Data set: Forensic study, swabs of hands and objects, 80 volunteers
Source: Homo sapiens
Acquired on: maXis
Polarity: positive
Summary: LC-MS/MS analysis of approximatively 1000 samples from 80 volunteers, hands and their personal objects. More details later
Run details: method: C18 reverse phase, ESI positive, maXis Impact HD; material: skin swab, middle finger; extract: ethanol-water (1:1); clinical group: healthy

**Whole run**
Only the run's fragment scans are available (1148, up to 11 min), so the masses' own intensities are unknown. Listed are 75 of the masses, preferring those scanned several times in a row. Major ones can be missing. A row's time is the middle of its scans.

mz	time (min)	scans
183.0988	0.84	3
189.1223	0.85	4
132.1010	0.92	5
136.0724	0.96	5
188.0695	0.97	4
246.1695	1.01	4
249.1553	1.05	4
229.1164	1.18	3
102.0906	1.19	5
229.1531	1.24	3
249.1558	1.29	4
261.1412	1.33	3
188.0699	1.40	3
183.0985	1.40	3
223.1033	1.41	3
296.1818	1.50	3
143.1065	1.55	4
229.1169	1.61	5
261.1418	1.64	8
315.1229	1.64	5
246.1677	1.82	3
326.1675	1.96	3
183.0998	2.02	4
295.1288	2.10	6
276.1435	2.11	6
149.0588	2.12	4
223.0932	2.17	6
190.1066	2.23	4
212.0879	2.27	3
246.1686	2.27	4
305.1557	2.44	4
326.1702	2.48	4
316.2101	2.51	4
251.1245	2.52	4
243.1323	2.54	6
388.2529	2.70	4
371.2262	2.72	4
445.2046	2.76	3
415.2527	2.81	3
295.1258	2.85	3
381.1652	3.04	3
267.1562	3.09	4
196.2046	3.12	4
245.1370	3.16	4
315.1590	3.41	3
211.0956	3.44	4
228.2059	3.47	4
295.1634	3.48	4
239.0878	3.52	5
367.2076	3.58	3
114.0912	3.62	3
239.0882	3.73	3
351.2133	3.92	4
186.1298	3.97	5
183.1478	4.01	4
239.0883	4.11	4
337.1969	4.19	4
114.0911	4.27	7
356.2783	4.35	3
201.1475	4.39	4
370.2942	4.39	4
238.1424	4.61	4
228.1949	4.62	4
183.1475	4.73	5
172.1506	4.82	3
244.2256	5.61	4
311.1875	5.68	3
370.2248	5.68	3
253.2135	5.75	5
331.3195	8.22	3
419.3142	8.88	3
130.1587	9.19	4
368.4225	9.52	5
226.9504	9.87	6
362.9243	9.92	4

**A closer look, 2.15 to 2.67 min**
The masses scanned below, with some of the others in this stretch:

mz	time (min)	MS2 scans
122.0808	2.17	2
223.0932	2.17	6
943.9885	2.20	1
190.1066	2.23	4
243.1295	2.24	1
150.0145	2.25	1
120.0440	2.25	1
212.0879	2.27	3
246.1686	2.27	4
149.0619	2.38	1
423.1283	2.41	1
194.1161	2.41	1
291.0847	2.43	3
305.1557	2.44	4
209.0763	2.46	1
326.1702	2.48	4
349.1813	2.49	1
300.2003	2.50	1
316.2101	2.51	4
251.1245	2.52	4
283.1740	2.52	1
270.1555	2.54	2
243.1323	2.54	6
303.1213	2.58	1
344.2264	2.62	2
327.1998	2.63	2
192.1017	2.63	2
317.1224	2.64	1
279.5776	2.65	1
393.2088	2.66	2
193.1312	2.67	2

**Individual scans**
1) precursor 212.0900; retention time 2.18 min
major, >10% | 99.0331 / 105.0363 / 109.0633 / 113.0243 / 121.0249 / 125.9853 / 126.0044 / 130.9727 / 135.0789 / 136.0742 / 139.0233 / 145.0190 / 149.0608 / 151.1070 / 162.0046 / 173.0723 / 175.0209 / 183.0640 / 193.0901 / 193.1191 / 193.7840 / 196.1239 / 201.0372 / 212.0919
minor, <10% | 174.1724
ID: Tentative composition C8H15NNaO4+. This ion alone may not settle the call. Some main peaks are unassigned, so the spectrum may be mixed.

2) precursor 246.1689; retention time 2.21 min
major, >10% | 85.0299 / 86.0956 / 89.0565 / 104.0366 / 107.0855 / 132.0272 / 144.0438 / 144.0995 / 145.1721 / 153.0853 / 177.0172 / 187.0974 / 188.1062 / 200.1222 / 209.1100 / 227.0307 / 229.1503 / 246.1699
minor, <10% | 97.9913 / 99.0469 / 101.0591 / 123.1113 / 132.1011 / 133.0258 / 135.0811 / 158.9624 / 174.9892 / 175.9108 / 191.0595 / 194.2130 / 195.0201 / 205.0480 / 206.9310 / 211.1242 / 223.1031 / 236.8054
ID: Tentative composition C12H24NO4+.

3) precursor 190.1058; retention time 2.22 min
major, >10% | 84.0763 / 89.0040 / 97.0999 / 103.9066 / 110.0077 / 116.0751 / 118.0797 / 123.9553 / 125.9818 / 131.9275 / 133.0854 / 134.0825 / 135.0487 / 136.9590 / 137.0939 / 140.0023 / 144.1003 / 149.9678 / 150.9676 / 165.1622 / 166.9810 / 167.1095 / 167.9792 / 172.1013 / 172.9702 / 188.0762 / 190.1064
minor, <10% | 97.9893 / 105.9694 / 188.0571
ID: Tentative composition C8H16NO4+. Some main peaks are unassigned, so the spectrum may be mixed.

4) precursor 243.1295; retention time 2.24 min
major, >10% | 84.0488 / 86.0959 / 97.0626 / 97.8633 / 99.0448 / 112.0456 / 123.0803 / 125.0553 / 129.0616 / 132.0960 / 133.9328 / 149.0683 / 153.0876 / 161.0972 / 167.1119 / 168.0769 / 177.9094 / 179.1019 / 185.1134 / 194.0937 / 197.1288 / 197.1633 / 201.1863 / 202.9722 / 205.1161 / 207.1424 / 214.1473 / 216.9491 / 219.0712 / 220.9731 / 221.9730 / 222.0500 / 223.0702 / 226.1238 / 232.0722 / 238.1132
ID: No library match. Formula: undetermined. Fragments with one fitting formula: 86.0959 C5H12N+.

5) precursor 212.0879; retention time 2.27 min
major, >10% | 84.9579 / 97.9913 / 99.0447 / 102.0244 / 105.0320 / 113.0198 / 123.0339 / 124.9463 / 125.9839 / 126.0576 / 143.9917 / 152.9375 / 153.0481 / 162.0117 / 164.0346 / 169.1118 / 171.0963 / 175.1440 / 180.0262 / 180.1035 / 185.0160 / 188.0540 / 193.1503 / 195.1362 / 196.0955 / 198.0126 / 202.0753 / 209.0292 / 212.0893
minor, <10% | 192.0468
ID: Tentative composition C8H15NNaO4+. This ion alone may not settle the call. Some main peaks are unassigned, so the spectrum may be mixed.

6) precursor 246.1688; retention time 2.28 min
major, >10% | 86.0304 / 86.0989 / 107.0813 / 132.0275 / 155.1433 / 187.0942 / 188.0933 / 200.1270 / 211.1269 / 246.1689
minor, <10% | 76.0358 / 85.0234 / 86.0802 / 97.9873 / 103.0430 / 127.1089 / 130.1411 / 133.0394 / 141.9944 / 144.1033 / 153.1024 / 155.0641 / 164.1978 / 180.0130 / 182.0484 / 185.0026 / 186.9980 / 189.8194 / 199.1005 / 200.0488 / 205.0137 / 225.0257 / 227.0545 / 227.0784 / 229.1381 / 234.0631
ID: Tentative composition C12H24NO4+.

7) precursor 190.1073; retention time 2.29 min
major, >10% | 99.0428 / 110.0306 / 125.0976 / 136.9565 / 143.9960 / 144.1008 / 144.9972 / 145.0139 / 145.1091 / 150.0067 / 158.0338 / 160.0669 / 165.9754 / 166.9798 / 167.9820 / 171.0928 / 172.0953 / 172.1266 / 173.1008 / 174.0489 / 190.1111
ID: Tentative composition C8H16NO4+. Some main peaks are unassigned, so the spectrum may be mixed.

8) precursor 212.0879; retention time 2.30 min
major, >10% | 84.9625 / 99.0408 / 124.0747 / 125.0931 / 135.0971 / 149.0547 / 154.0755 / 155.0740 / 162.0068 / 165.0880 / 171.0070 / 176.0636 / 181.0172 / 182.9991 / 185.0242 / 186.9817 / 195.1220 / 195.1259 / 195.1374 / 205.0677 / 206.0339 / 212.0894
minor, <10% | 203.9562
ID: Tentative composition C8H15NNaO4+. This ion alone may not settle the call. Some main peaks are unassigned, so the spectrum may be mixed.

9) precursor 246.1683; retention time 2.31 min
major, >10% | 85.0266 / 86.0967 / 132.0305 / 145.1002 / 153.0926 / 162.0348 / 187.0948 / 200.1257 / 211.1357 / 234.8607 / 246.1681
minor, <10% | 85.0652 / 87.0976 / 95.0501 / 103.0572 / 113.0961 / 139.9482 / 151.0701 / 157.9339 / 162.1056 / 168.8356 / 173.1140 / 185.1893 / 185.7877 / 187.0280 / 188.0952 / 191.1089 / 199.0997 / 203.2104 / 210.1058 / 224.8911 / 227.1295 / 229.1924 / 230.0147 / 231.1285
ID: Tentative composition C12H24NO4+. A better scan would help confirm this.

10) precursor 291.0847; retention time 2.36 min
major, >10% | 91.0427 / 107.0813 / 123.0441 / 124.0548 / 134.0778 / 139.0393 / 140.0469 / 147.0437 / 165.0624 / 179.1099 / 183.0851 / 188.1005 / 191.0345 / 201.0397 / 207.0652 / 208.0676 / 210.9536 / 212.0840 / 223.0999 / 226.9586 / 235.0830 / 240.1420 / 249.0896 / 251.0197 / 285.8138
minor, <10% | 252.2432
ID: Ion C15H15O6+, likely [M+H]+ of C15H14O6; structure open.

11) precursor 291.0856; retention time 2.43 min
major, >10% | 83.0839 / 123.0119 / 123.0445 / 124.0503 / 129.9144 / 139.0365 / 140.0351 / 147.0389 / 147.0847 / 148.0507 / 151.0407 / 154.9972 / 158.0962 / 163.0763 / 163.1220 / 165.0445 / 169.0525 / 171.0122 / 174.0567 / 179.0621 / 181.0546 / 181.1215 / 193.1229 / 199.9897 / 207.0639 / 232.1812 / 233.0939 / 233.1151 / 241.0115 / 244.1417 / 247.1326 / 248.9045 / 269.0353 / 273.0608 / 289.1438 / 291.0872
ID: Tentative composition C15H15O6+. Some main peaks are unassigned, so the spectrum may be mixed.

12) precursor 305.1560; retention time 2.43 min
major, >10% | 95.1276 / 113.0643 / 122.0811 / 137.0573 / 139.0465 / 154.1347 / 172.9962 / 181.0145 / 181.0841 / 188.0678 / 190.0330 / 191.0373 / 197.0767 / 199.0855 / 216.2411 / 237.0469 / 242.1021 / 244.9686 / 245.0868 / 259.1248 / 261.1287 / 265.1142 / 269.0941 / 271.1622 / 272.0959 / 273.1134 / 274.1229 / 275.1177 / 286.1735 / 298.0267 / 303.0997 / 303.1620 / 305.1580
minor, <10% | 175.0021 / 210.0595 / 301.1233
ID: Tentative composition C12H26NaO7+. This ion alone may not settle the call. Some main peaks are unassigned, so the spectrum may be mixed.

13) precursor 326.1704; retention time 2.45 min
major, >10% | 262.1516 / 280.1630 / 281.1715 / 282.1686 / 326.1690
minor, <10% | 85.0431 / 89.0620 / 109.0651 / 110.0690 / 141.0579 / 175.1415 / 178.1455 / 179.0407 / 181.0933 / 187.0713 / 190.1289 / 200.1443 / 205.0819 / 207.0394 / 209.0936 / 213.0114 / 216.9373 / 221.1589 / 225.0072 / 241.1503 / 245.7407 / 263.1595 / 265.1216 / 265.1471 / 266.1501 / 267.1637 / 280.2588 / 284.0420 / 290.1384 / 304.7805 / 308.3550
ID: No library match. Candidate ion formulas, none certain: C15H24N3O5+ 0.28. Fragments with one fitting formula: 109.0651 C7H9O+.

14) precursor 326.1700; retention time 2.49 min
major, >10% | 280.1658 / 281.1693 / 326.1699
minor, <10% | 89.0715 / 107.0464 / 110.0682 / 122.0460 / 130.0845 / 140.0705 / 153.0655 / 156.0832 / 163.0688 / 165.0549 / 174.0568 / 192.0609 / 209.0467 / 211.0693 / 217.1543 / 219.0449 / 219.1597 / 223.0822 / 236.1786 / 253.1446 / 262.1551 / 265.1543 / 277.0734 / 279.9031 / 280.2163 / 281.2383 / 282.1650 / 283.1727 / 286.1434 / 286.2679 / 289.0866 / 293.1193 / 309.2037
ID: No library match. Formula: undetermined. Precursor loses CH2O2 to 280.1658, CH2O2 + H2O to 262.1551. Fragments with one fitting formula: 89.0715 C3H9N2O+.

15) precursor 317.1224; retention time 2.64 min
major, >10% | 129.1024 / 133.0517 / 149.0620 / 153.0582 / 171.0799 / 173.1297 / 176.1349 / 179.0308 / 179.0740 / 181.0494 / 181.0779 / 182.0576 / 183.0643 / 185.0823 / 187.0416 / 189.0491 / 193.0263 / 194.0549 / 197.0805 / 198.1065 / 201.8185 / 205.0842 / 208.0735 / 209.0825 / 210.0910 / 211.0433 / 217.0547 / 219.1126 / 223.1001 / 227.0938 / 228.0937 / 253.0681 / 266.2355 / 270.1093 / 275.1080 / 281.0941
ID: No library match. Formula: undetermined. Fragments with one fitting formula: 129.1024 C6H13N2O+.

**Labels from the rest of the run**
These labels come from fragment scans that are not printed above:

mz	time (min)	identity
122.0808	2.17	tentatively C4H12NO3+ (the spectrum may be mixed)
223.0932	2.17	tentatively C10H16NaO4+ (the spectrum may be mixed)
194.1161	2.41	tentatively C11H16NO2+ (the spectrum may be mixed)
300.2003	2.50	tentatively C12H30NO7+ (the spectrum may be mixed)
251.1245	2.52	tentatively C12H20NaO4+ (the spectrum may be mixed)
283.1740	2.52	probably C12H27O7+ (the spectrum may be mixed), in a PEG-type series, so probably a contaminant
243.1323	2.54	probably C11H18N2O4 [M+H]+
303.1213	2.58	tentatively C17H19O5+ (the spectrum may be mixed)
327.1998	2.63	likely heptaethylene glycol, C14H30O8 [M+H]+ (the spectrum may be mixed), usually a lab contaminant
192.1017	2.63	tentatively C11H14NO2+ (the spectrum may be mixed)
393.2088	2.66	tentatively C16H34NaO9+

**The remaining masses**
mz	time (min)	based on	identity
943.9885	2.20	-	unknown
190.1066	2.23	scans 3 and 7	tentatively C8H16NO4+ (the spectrum may be mixed)
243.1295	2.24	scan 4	unknown
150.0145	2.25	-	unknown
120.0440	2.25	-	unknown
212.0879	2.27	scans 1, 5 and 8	tentatively C8H15NNaO4+ (the spectrum may be mixed)
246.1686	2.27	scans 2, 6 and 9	tentatively C12H24NO4+
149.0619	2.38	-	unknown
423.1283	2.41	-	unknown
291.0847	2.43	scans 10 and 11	probably C15H14O6 [M+H]+
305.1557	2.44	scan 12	tentatively C12H26NaO7+ (the spectrum may be mixed)
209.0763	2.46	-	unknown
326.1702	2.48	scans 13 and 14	unknown
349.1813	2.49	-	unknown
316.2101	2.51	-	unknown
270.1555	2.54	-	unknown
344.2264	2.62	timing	probably [M+NH4]+ of the molecule that gives 327.1998 (likely heptaethylene glycol), usually a lab contaminant
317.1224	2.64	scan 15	unknown
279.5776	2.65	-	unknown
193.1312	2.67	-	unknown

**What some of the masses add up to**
- At 2.63 min, 2 masses probably come from one molecule, likely heptaethylene glycol (C14H30O8), usually a lab contaminant: 327.1998 [M+H]+ and 344.2264 [M+NH4]+.